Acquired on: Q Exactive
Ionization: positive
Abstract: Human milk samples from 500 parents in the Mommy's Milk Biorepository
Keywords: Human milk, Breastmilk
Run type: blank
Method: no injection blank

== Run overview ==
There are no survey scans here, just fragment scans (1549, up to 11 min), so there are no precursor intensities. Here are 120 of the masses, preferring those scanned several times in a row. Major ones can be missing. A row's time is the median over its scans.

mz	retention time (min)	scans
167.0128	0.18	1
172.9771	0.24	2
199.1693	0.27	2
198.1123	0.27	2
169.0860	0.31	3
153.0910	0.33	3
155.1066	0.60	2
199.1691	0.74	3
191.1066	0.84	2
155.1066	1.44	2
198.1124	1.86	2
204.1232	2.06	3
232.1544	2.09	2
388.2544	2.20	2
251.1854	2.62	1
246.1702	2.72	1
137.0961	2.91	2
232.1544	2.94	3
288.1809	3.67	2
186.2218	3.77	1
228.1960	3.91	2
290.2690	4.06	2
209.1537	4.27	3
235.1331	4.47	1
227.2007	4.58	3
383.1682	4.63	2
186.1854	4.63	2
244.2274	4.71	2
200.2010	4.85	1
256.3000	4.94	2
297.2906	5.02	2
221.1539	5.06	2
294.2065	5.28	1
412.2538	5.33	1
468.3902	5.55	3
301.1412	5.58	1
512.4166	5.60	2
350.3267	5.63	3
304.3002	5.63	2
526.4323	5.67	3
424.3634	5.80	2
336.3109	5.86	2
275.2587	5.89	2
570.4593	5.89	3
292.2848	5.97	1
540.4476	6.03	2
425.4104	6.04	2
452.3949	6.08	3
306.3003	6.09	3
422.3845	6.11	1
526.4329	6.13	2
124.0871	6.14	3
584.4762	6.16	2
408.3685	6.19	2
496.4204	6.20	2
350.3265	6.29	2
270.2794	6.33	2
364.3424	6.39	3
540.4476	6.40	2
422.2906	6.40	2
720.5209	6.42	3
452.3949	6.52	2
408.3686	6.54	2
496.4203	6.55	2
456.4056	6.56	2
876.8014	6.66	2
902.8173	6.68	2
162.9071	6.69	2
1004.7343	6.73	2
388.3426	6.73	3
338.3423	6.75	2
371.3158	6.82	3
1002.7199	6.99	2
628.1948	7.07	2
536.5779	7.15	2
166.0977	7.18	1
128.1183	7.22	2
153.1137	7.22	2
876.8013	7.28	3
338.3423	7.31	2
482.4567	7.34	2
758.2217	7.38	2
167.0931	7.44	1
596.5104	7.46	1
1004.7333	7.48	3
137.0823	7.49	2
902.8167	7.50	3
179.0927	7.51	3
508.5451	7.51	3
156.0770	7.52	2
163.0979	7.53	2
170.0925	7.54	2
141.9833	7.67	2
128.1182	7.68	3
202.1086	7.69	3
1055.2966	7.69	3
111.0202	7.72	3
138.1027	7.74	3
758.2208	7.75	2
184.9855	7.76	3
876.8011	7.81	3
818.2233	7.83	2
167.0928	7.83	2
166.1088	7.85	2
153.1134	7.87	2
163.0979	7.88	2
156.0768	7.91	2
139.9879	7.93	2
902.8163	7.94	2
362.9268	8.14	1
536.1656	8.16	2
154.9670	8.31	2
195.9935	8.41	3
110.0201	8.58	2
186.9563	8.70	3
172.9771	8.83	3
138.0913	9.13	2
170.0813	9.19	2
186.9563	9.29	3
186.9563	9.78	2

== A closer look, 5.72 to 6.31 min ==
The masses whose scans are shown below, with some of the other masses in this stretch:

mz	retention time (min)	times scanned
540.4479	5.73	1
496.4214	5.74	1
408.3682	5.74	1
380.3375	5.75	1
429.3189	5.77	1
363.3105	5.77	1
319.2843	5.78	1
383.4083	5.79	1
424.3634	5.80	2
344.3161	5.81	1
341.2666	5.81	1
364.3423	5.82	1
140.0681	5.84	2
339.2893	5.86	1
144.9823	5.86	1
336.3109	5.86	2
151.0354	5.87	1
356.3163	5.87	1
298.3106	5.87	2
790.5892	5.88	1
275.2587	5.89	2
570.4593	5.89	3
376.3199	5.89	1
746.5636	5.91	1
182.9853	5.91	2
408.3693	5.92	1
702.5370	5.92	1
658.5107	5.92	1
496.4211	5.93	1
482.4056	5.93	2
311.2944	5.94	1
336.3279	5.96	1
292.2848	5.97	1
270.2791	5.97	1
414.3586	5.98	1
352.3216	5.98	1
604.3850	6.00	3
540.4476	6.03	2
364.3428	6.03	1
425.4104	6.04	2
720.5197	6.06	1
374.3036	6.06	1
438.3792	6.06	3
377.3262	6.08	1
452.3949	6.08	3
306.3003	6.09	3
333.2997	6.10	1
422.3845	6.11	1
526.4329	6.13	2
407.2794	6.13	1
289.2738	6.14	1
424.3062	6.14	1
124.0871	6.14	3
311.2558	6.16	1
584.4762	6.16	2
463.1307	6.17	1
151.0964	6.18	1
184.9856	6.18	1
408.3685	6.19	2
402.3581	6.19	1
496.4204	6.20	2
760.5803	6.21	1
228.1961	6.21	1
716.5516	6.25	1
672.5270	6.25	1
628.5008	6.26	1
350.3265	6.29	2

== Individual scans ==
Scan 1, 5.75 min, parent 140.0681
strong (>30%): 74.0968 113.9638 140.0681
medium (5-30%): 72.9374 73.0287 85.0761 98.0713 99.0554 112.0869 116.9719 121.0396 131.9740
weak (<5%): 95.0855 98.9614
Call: Small ions: 99.0554 C4H7N2O+, 98.0713 C4H8N3+, 73.0287 C3H5O2+.

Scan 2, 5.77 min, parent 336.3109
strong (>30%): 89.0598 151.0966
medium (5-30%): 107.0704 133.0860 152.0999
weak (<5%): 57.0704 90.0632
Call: [M+NH4]+ of C18H38O4; probably Triethylene Glycol Monododecyl Ether, CCCCCCCCCCCCOCCOCCOCCO or a near isomer. Confidence 0.78. Class: Organooxygen compounds.
Annotated peaks:
  151.0966 C6H15O4+
  107.0704 C4H11O3+

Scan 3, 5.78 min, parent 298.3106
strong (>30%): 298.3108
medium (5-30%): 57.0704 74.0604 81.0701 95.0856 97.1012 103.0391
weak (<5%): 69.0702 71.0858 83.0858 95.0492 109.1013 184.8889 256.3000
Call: Ion formula C19H40NO+; adduct and structure open. Confidence 0.90.
Annotated peaks:
  298.3108 precursor
  256.3000 C17H38N+ (C2H2O lost)
  109.1013 C8H13+
  97.1012 C7H13+
  95.0856 C7H11+
  83.0858 C6H11+
  81.0701 C6H9+
  74.0604 C3H8NO+
  71.0858 C5H11+
  69.0702 C5H9+
  57.0704 C4H9+

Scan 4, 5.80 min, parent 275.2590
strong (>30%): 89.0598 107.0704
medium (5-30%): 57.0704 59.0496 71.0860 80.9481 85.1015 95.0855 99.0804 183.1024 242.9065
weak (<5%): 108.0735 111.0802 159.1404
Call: Tentatively 2-(2-dodecoxyethoxy)ethanol, CCCCCCCCCCCCOCCOCCO or a related isomer (C16H34O3, [M+H]+). Confidence 0.66. Class: Organooxygen compounds.
Annotated peaks:
  111.0802 C7H11O+
  107.0704 C4H11O3+
  99.0804 C6H11O+
  95.0855 C7H11+
  85.1015 C6H13+
  71.0860 C5H11+
  59.0496 C3H7O+
  57.0704 C4H9+

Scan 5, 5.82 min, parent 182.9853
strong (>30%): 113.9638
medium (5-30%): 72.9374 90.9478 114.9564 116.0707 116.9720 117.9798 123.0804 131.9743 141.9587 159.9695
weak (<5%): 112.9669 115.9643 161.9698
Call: Reads as inorganic or metal-containing ion. Confidence 0.80.

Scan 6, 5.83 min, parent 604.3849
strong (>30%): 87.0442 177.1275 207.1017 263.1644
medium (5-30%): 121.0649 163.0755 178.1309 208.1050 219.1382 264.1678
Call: [M+NH4]+ of C34H50O8, probably Cc1cc(CCC(=O)OCCOCCOCCOC(=O)CCc2cc(C)c(O)c(C(C)(C)C)c2)cc(C(C)(C)C)c1O. Confidence 0.85. Class: Benzene and substituted derivatives.
Annotated peaks:
  263.1644 C16H23O3+ from *CCOC(=O)CCc1cc(C)c(O)c(C(C)(C)C)c1
  219.1382 C14H19O2+ from *C(=O)CCc1cc(C)c(O)c(C(C)(C)C)c1
  207.1017 C12H15O3+
  177.1275 C12H17O+ from *Cc1cc(C)c(O)c(C(C)(C)C)c1
  163.0755 C10H11O2+
  121.0649 C8H9O+
  87.0442 C4H7O2+
Chance of each structure for C34H50O8 [M+NH4]+:
  Cc1cc(CCC(=O)OCCOCCOCCOC(=O)CCc2cc(C)c(O)c(C(C)(C)C)c2)cc(C(C)(C)C)c1O 85%
  something else 15%

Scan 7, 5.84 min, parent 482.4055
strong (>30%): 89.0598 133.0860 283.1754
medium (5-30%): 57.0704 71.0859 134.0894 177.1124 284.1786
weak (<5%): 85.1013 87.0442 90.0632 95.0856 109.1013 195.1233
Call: Ion C25H56NO7+, likely [M+NH4]+ of C25H52O7; structure open. Confidence 0.89. Class: Organooxygen compounds.
Annotated peaks:
  283.1754 C12H27O7+
  71.0859 C5H11+
  57.0704 C4H9+
Chance of each structure for C25H52O7 [M+NH4]+:
  CCCCCCCCCCCCCOCCOCCOCCOCCOCCOCCO 28%
  CCCCCCCCCCCC(C)OCCOCCOCCOCCOCCOCCO (in silico) 6%
  something else 66%

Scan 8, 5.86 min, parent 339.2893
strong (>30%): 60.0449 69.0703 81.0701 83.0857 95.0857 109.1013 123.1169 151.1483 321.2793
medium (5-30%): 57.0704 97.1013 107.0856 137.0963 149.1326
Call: Ion formula C21H39O3+; adduct and structure open. Confidence 1.00.
Annotated peaks:
  321.2793 C21H37O2+ (H2O lost)
  151.1483 C11H19+
  149.1326 C11H17+
  137.0963 C9H13O+
  123.1169 C9H15+
  109.1013 C8H13+
  107.0856 C8H11+
  97.1013 C7H13+
  95.0857 C7H11+
  83.0857 C6H11+
  81.0701 C6H9+
  69.0703 C5H9+
  57.0704 C4H9+

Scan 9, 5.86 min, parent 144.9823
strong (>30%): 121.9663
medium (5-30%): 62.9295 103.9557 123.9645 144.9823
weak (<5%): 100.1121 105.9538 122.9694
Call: Reads as inorganic or metal-containing ion. Confidence 0.80.

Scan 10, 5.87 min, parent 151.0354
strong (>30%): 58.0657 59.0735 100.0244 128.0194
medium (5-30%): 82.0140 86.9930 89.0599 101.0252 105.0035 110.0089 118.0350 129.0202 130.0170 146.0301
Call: Unknown.

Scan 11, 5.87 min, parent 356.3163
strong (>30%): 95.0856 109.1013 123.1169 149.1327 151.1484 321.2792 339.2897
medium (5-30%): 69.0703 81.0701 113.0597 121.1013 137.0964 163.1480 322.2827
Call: Ion C21H42NO3+, likely [M+NH4]+ of C21H38O3; structure open. Confidence 0.97.
Annotated peaks:
  339.2897 C21H39O3+ (NH3 lost)
  321.2792 C21H37O2+ (H2O + NH3 lost)
  163.1480 C12H19+
  151.1484 C11H19+
  149.1327 C11H17+
  137.0964 C9H13O+
  123.1169 C9H15+
  121.1013 C9H13+
  113.0597 C6H9O2+
  109.1013 C8H13+
  95.0856 C7H11+
  81.0701 C6H9+
  69.0703 C5H9+

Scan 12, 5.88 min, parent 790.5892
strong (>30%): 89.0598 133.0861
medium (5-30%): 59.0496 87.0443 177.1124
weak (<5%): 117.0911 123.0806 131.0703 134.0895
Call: Tentative composition C39H84NO14+. Confidence 0.58.
Annotated peaks:
  177.1124 C8H17O4+
  133.0861 C6H13O3+
  131.0703 C6H11O3+
  89.0598 C4H9O2+
  87.0443 C4H7O2+
  59.0496 C3H7O+
Chance of each structure for C39H80O14 [M+NH4]+:
  CCCCCCCCCCCCCOCCOCCOCCOCCOCCOCCOCCOCCOCCOCCOCCOCCOCCO 47%
  something else 53%

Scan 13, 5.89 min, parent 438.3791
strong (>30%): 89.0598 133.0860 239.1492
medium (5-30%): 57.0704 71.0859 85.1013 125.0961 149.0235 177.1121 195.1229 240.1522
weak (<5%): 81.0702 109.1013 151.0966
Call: Ion C23H52NO6+, likely [M+NH4]+ of C23H48O6; structure open. Confidence 0.88. Class: Organooxygen compounds.
Annotated peaks:
  239.1492 C10H23O6+
  195.1229 C8H19O5+
  151.0966 C6H15O4+
  125.0961 C8H13O+
  85.1013 C6H13+
  71.0859 C5H11+
  57.0704 C4H9+
Chance of each structure for C23H48O6 [M+NH4]+:
  2-[2-[2-[2-(2-tridecoxyethoxy)ethoxy]ethoxy]ethoxy]ethanol, CCCCCCCCCCCCCOCCOCCOCCOCCOCCO 13%
  CCCCCCCCCCCC(C)OCCOCCOCCOCCOCCO (in silico) 8%
  CCCCCCCC(CCCCC)OCCOCCOCCOCCOCCO 3%
  something else 76%

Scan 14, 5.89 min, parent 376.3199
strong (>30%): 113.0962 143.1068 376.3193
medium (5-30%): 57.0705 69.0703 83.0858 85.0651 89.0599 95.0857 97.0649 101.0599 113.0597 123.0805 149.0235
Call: Small ions: 143.1068 C8H15O2+, 123.0805 C8H11O+, 113.0962 C7H13O+, 113.0597 C6H9O2+, 101.0599 C5H9O2+, 97.0649 C6H9O+, 95.0857 C7H11+, 89.0599 C4H9O2+, 85.0651 C5H9O+, 83.0858 C6H11+, 69.0703 C5H9+. Often a marker: 89.0599 (polyethylene glycol unit); isomers are possible.

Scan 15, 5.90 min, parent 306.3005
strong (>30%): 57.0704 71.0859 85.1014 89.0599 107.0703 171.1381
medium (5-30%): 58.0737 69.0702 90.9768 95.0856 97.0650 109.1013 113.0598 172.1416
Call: Ion C17H40NO3+, likely [M+NH4]+ of C17H36O3; structure open. Confidence 0.92. Class: Organooxygen compounds.
Annotated peaks:
  109.1013 C8H13+
  107.0703 C4H11O3+
  97.0650 C6H9O+
  95.0856 C7H11+
  85.1014 C6H13+
  71.0859 C5H11+
  69.0702 C5H9+
  57.0704 C4H9+
Chance of each structure for C17H36O3 [M+NH4]+:
  2-[2-(11-methyldodecoxy)ethoxy]ethanol, CC(C)CCCCCCCCCCOCCOCCO 7%
  2-(2-tridecoxyethoxy)ethanol, CCCCCCCCCCCCCOCCOCCO 6%
  something else 87%

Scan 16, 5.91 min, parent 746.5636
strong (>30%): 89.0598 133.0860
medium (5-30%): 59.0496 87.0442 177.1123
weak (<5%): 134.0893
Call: Ion C37H80NO13+, likely [M+NH4]+ of C37H76O13; structure open. Confidence 0.88. Class: Organooxygen compounds.
Annotated peaks:
  177.1123 C8H17O4+
  133.0860 C6H13O3+
  89.0598 C4H9O2+
  87.0442 C4H7O2+
  59.0496 C3H7O+
Chance of each structure for C37H76O13 [M+NH4]+:
  CCCCCCCCCCCCCOCCOCCOCCOCCOCCOCCOCCOCCOCCOCCOCCOCCO 46%
  CC(C)CCCCCCCCCCOCCOCCOCCOCCOCCOCCOCCOCCOCCOCCOCCOCCO 4%
  something else 50%

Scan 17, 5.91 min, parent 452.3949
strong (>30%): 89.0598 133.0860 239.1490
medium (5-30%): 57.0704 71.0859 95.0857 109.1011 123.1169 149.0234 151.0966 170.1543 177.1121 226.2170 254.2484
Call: Ion C24H54NO6+, likely [M+NH4]+ of C24H50O6; structure open. Confidence 0.88.
Annotated peaks:
  239.1490 C10H23O6+
  226.2170 C14H28NO+
  170.1543 C10H20NO+
  151.0966 C6H15O4+
  123.1169 C9H15+
  109.1011 C8H13+
  95.0857 C7H11+
  71.0859 C5H11+
  57.0704 C4H9+

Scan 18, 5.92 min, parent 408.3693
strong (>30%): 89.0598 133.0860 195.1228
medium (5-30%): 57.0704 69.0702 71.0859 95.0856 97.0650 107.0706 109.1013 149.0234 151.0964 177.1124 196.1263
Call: Tentatively 2-[2-[2-(2-tetradecoxyethoxy)ethoxy]ethoxy]ethanol, CCCCCCCCCCCCCCOCCOCCOCCOCCO or a related isomer (C22H46O5, [M+NH4]+). Confidence 0.60. Class: Organooxygen compounds.
Annotated peaks:
  195.1228 C8H19O5+
  151.0964 C6H15O4+
  109.1013 C8H13+
  107.0706 C4H11O3+
  97.0650 C6H9O+
  95.0856 C7H11+
  71.0859 C5H11+
  69.0702 C5H9+
  57.0704 C4H9+

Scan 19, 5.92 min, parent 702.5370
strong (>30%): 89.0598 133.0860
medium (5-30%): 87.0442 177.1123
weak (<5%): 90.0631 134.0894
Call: Tentative composition C35H76NO12+. Confidence 0.58.
Annotated peaks:
  177.1123 C8H17O4+
  133.0860 C6H13O3+
  89.0598 C4H9O2+
  87.0442 C4H7O2+
Chance of each structure for C35H72O12 [M+NH4]+:
  CCCCCCCCCCCCCOCCOCCOCCOCCOCCOCCOCCOCCOCCOCCOCCO 41%
  something else 59%

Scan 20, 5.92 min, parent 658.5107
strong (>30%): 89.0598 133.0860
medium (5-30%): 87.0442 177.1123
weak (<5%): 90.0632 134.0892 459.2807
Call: Ion C33H72NO11+, likely [M+NH4]+ of C33H68O11; structure open. Confidence 0.78. Class: Organooxygen compounds.
Annotated peaks:
  177.1123 C8H17O4+
  133.0860 C6H13O3+
  89.0598 C4H9O2+
  87.0442 C4H7O2+
Chance of each structure for C33H68O11 [M+NH4]+:
  C13-Alcohol-10-ethoxylate, CCCCCCCCCCCCCOCCOCCOCCOCCOCCOCCOCCOCCOCCOCCO 23%
  CCCCCCCCCCCC(C)OCCOCCOCCOCCOCCOCCOCCOCCOCCOCCO 20%
  CC(C)CCCCCCCCCCOCCOCCOCCOCCOCCOCCOCCOCCOCCOCCO 5%
  something else 52%

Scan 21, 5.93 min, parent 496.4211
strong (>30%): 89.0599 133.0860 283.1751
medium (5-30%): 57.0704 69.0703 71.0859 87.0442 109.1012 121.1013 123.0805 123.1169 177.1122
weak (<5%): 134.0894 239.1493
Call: Tentative composition C26H58NO7+. Confidence 0.67.
Annotated peaks:
  283.1751 C12H27O7+
  239.1493 C10H23O6+
  123.1169 C9H15+
  123.0805 C8H11O+
  121.1013 C9H13+
  109.1012 C8H13+
  87.0442 C4H7O2+
  71.0859 C5H11+
  69.0703 C5H9+
  57.0704 C4H9+
Chance of each structure for C26H54O7 [M+NH4]+:
  3,6,9,12,15,18-Hexaoxadotriacontan-1-ol, CCCCCCCCCCCCCCOCCOCCOCCOCCOCCOCCO 41%
  something else 59%

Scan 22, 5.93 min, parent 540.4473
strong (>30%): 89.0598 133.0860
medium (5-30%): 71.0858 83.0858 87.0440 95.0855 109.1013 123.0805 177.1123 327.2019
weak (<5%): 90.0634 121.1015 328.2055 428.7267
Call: Tentatively CCCCCCCCCCCCCCOCCOCCOCCOCCOCCOCCOCCO or a related isomer (C28H58O8, [M+NH4]+). Confidence 0.57. Class: Organooxygen compounds.
Annotated peaks:
  327.2019 C14H31O8+
  123.0805 C8H11O+
  121.1015 C9H13+
  109.1013 C8H13+
  95.0855 C7H11+
  87.0440 C4H7O2+
  83.0858 C6H11+
  71.0858 C5H11+

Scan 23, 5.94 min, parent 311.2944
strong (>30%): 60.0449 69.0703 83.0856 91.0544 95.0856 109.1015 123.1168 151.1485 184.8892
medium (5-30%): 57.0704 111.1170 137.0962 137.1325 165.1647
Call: Tentative composition C20H39O2+. Confidence 0.75.
Annotated peaks:
  165.1647 C12H21+
  151.1485 C11H19+
  137.1325 C10H17+
  137.0962 C9H13O+
  123.1168 C9H15+
  111.1170 C8H15+
  109.1015 C8H13+
  95.0856 C7H11+
  91.0544 C7H7+
  83.0856 C6H11+
  69.0703 C5H9+
  57.0704 C4H9+

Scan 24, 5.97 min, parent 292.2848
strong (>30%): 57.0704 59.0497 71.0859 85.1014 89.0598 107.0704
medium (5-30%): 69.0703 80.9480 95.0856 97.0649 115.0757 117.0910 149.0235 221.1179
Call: Comes out with scan 4, and together they fit one molecule, C16H34O3, as [M+H]+ there and [M+NH4]+ here. The ion is then C16H38NO3+.
Annotated peaks:
  117.0910 C6H13O2+
  115.0757 C6H11O2+
  107.0704 C4H11O3+
  97.0649 C6H9O+
  95.0856 C7H11+
  85.1014 C6H13+
  71.0859 C5H11+
  69.0703 C5H9+
  59.0497 C3H7O+
  57.0704 C4H9+

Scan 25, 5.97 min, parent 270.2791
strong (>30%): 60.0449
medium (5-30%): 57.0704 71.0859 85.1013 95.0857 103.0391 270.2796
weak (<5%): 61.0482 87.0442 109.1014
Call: Ion C17H36NO+, likely [M+H]+ of C17H35NO; structure open. Confidence 0.94.
Annotated peaks:
  270.2796 precursor
  95.0857 C7H11+
  85.1013 C6H13+
  71.0859 C5H11+
  60.0449 C2H6NO+
  57.0704 C4H9+
Chance of each structure for C17H35NO [M+H]+:
  N-pentadecylacetamide, CCCCCCCCCCCCCCCNC(C)=O 8%
  Capsi-amide, CC(=O)NCCCCCCCCCCCCC(C)C 4%
  something else 88%

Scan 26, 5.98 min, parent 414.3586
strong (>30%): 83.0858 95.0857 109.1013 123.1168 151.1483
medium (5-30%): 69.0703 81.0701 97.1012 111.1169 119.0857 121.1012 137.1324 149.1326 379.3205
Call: Ion formula C24H48NO4+; adduct and structure open. Confidence 1.00.
Annotated peaks:
  379.3205 C24H43O3+ (H2O + NH3 lost)
  151.1483 C11H19+
  149.1326 C11H17+
  137.1324 C10H17+
  123.1168 C9H15+
  121.1012 C9H13+
  119.0857 C9H11+
  111.1169 C8H15+
  109.1013 C8H13+
  97.1012 C7H13+
  95.0857 C7H11+
  83.0858 C6H11+
  81.0701 C6H9+
  69.0703 C5H9+

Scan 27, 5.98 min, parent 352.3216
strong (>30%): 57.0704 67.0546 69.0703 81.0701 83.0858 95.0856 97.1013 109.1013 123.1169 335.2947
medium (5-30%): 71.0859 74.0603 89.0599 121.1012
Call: Ion formula C22H42NO2+; adduct and structure open. Confidence 1.00. Class: Fatty Acyls.
Annotated peaks:
  335.2947 C22H39O2+ (NH3 lost)
  123.1169 C9H15+
  121.1012 C9H13+
  109.1013 C8H13+
  97.1013 C7H13+
  95.0856 C7H11+
  83.0858 C6H11+
  81.0701 C6H9+
  71.0859 C5H11+
  69.0703 C5H9+
  67.0546 C5H7+
  57.0704 C4H9+

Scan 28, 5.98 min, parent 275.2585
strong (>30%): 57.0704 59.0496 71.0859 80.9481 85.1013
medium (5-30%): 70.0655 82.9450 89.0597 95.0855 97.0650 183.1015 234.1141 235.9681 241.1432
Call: Small ions: 89.0597 C4H9O2+, 85.1013 C6H13+, 71.0859 C5H11+, 70.0655 C4H8N+, 59.0496 C3H7O+, 57.0704 C4H9+. Often a marker: 89.0597 (polyethylene glycol unit), 70.0655 (proline immonium); isomers are possible.

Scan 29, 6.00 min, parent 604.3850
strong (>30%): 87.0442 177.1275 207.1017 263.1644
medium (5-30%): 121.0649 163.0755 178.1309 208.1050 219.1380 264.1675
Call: [M+NH4]+ of C34H50O8, probably Cc1cc(CCC(=O)OCCOCCOCCOC(=O)CCc2cc(C)c(O)c(C(C)(C)C)c2)cc(C(C)(C)C)c1O. Confidence 0.85. Class: Benzene and substituted derivatives.
Annotated peaks:
  263.1644 C16H23O3+ from *CCOC(=O)CCc1cc(C)c(O)c(C(C)(C)C)c1
  219.1380 C14H19O2+ from *C(=O)CCc1cc(C)c(O)c(C(C)(C)C)c1
  207.1017 C12H15O3+
  177.1275 C12H17O+ from *Cc1cc(C)c(O)c(C(C)(C)C)c1
  163.0755 C10H11O2+
  121.0649 C8H9O+
  87.0442 C4H7O2+
Chance of each structure for C34H50O8 [M+NH4]+:
  Cc1cc(CCC(=O)OCCOCCOCCOC(=O)CCc2cc(C)c(O)c(C(C)(C)C)c2)cc(C(C)(C)C)c1O 85%
  something else 15%

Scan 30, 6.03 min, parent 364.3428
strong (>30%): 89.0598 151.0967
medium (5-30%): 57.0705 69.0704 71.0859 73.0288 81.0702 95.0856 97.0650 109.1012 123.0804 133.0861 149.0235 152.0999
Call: Ion C20H46NO4+, likely [M+NH4]+ of C20H42O4; structure open. Confidence 0.77.
Annotated peaks:
  151.0967 C6H15O4+
  123.0804 C8H11O+
  109.1012 C8H13+
  97.0650 C6H9O+
  95.0856 C7H11+
  81.0702 C6H9+
  73.0288 C3H5O2+
  71.0859 C5H11+
  69.0704 C5H9+
  57.0705 C4H9+
Chance of each structure for C20H42O4 [M+NH4]+:
  2-[2-(2-tetradecoxyethoxy)ethoxy]ethanol, CCCCCCCCCCCCCCOCCOCCOCCO 51%
  2-[2-(2-tetradecan-2-yloxyethoxy)ethoxy]ethanol, CCCCCCCCCCCCC(C)OCCOCCOCCO 5%
  something else 44%

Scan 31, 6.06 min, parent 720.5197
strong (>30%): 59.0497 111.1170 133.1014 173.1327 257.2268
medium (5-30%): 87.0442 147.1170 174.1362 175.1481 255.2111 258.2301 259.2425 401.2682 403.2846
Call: Small ions: 173.1327 C13H17+, 147.1170 C11H15+, 133.1014 C10H13+, 111.1170 C8H15+, 87.0442 C4H7O2+, 59.0497 C3H7O+. Formula candidates: C45H70NO6+ 0.48.

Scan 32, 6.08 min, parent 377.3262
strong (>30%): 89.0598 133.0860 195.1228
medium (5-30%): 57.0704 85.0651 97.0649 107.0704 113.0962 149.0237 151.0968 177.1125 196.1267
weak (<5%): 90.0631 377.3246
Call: Tentatively 2-[2-[2-(2-tridecoxyethoxy)ethoxy]ethoxy]ethanol, CCCCCCCCCCCCCOCCOCCOCCOCCO or a related isomer (C21H44O5, [M+H]+). Confidence 0.58. Class: Organooxygen compounds.
Annotated peaks:
  377.3246 precursor
  195.1228 C8H19O5+
  151.0968 C6H15O4+
  113.0962 C7H13O+
  107.0704 C4H11O3+
  97.0649 C6H9O+
  85.0651 C5H9O+
  57.0704 C4H9+

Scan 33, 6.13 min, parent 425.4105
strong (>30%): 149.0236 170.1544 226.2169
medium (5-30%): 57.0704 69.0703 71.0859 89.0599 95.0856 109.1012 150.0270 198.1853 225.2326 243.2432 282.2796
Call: Tentative composition C26H53N2O2+. Confidence 0.54.
Annotated peaks:
  282.2796 C18H36NO+
  243.2432 C14H31N2O+
  226.2169 C14H28NO+
  225.2326 C14H29N2+
  198.1853 C12H24NO+
  170.1544 C10H20NO+
  109.1012 C8H13+
  95.0856 C7H11+
  71.0859 C5H11+
  69.0703 C5H9+
  57.0704 C4H9+
Chance of each structure for C26H52N2O2 [M+H]+:
  N-[2-(dodecanoylamino)ethyl]dodecanamide, CCCCCCCCCCCC(=O)NCCNC(=O)CCCCCCCCCCC 29%
  14-(dodecanoylamino)tetradecanamide, CCCCCCCCCCCC(=O)NCCCCCCCCCCCCCC(N)=O 8%
  something else 63%

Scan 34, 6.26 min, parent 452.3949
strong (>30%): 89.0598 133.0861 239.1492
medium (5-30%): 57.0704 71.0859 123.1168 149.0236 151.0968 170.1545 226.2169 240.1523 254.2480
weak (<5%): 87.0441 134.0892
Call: [M+NH4]+ of C24H50O6; probably CCCCCCCCCCCCCCOCCOCCOCCOCCOCCO or a near isomer. Confidence 0.72. Class: Organooxygen compounds.
Annotated peaks:
  239.1492 C10H23O6+
  226.2169 C14H28NO+
  170.1545 C10H20NO+
  151.0968 C6H15O4+
  123.1168 C9H15+
  87.0441 C4H7O2+
  71.0859 C5H11+
  57.0704 C4H9+

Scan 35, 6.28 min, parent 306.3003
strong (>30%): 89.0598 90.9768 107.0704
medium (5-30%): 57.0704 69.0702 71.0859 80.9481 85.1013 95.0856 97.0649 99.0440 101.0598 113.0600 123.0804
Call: Tentatively 2-(2-tridecoxyethoxy)ethanol, CCCCCCCCCCCCCOCCOCCO or a related isomer (C17H36O3, [M+NH4]+). Confidence 0.60.
Annotated peaks:
  107.0704 C4H11O3+
  101.0598 C5H9O2+
  97.0649 C6H9O+
  95.0856 C7H11+
  85.1013 C6H13+
  71.0859 C5H11+
  69.0702 C5H9+
  57.0704 C4H9+

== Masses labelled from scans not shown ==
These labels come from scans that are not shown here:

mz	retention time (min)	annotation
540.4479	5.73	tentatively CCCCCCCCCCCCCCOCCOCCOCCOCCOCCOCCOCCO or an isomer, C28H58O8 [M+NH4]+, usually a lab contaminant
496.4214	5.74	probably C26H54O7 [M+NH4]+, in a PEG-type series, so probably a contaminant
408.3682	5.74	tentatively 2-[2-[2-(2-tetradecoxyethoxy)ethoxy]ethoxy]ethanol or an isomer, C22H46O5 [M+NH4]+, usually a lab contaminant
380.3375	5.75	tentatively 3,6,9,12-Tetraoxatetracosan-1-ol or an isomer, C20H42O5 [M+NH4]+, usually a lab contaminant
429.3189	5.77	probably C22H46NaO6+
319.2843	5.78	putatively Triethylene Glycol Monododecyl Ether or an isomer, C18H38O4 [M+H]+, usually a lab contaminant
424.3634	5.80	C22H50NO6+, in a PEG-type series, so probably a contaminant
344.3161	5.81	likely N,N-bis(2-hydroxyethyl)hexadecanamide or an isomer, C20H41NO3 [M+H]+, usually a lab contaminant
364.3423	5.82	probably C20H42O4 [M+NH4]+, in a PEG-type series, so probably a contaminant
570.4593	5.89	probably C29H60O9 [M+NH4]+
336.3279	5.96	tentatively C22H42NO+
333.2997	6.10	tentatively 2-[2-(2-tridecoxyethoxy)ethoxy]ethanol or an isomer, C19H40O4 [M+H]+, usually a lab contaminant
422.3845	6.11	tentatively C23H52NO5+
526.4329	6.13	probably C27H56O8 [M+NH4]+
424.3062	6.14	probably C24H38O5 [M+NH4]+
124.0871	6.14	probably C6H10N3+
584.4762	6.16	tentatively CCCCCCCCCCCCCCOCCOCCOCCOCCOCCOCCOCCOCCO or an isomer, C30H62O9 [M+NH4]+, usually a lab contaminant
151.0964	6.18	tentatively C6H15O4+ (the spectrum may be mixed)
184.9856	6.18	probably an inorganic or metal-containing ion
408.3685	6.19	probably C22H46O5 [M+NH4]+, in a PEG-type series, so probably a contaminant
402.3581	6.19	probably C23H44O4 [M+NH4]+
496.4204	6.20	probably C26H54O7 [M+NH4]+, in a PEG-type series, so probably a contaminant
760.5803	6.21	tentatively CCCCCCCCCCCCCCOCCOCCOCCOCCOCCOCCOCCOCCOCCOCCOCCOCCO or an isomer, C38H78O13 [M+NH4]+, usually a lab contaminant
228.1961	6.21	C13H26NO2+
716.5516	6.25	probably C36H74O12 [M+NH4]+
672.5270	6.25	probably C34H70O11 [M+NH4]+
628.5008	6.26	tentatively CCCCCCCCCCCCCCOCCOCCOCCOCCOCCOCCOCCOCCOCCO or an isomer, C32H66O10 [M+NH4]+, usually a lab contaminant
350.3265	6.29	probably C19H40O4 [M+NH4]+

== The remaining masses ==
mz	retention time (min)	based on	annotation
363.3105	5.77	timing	probably [M+H]+ of the molecule that gives 380.3375 (tentatively 3,6,9,12-Tetraoxatetracosan-1-ol or an isomer), usually a lab contaminant
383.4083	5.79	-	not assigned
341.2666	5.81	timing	probably [M+Na]+ of the molecule that gives 336.3109 (likely Triethylene Glycol Monododecyl Ether or an isomer), usually a lab contaminant
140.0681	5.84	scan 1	not assigned
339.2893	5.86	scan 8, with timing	probably [M+H]+ of the molecule that gives 356.3163 (C21H38O3)
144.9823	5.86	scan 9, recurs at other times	probably an inorganic or metal-containing ion (perhaps background, or a peak's tail)
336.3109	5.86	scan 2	likely Triethylene Glycol Monododecyl Ether or an isomer, C18H38O4 [M+NH4]+, usually a lab contaminant
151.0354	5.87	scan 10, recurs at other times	not assigned (perhaps background, or a peak's tail)
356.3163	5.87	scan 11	probably C21H38O3 [M+NH4]+
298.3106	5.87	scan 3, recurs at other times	C19H40NO+ (perhaps background, or a peak's tail)
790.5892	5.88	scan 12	tentatively C39H84NO14+
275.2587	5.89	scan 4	tentatively 2-(2-dodecoxyethoxy)ethanol or an isomer, C16H34O3 [M+H]+, usually a lab contaminant
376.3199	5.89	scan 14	not assigned
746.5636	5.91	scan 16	probably C37H76O13 [M+NH4]+
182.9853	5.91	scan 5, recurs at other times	probably an inorganic or metal-containing ion (perhaps background, or a peak's tail)
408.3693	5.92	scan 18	tentatively 2-[2-[2-(2-tetradecoxyethoxy)ethoxy]ethoxy]ethanol or an isomer, C22H46O5 [M+NH4]+, usually a lab contaminant
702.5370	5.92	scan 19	tentatively C35H76NO12+
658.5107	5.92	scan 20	probably C33H68O11 [M+NH4]+
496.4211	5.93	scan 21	tentatively C26H58NO7+, in a PEG-type series, so probably a contaminant
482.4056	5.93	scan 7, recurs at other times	probably C25H52O7 [M+NH4]+ (perhaps background, or a peak's tail)
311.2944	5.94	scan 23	tentatively C20H39O2+
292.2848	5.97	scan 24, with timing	probably [M+NH4]+ of the molecule that gives 275.2587 (tentatively 2-(2-dodecoxyethoxy)ethanol or an isomer), usually a lab contaminant
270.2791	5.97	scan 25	probably C17H35NO [M+H]+
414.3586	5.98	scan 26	C24H48NO4+
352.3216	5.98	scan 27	C22H42NO2+
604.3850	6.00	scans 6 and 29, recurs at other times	likely Cc1cc(CCC(=O)OCCOCCOCCOC(=O)CCc2cc(C)c(O)c(C(C)(C)C)c2)cc(C(C)(C)C)c1O, C34H50O8 [M+NH4]+, usually a lab contaminant (perhaps background, or a peak's tail)
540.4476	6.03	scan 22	tentatively CCCCCCCCCCCCCCOCCOCCOCCOCCOCCOCCOCCO or an isomer, C28H58O8 [M+NH4]+, usually a lab contaminant
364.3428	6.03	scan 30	probably C20H42O4 [M+NH4]+, in a PEG-type series, so probably a contaminant
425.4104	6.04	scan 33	tentatively C26H53N2O2+
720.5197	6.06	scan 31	not assigned
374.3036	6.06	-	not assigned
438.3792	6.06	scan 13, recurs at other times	probably C23H48O6 [M+NH4]+ (perhaps background, or a peak's tail)
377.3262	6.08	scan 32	tentatively 2-[2-[2-(2-tridecoxyethoxy)ethoxy]ethoxy]ethanol or an isomer, C21H44O5 [M+H]+, usually a lab contaminant
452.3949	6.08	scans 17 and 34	likely CCCCCCCCCCCCCCOCCOCCOCCOCCOCCO or an isomer, C24H50O6 [M+NH4]+, usually a lab contaminant
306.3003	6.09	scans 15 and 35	tentatively 2-(2-tridecoxyethoxy)ethanol or an isomer, C17H36O3 [M+NH4]+, usually a lab contaminant
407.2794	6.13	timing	probably [M+H]+ of the molecule that gives 424.3062 (C24H38O5)
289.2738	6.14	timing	probably [M+H]+ of the molecule that gives 306.3003 (tentatively 2-(2-tridecoxyethoxy)ethanol or an isomer), usually a lab contaminant
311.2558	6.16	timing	probably [M+Na]+ of the molecule that gives 306.3003 (tentatively 2-(2-tridecoxyethoxy)ethanol or an isomer), usually a lab contaminant
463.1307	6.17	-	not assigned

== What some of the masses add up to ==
- At 5.75 min, 2 masses probably come from one molecule, tentatively 3,6,9,12-Tetraoxatetracosan-1-ol or an isomer (C20H42O5), usually a lab contaminant: 380.3375 [M+NH4]+ and 363.3105 [M+H]+.
- At 5.86 min, 2 masses probably come from one molecule, likely Triethylene Glycol Monododecyl Ether or an isomer (C18H38O4), usually a lab contaminant: 336.3109 [M+NH4]+ and 341.2666 [M+Na]+.
- At 5.87 min, 2 masses probably come from one molecule, C21H38O3: 356.3163 [M+NH4]+ and 339.2893 [M+H]+.
- At 5.89 min, 2 masses probably come from one molecule, tentatively 2-(2-dodecoxyethoxy)ethanol or an isomer (C16H34O3), usually a lab contaminant: 275.2587 [M+H]+ and 292.2848 [M+NH4]+.
- At 6.09 min, 3 masses probably come from one molecule, tentatively 2-(2-tridecoxyethoxy)ethanol or an isomer (C17H36O3), usually a lab contaminant: 306.3003 [M+NH4]+, 289.2738 [M+H]+ and 311.2558 [M+Na]+.
- At 6.14 min, 2 masses probably come from one molecule, C24H38O5: 424.3062 [M+NH4]+ and 407.2794 [M+H]+.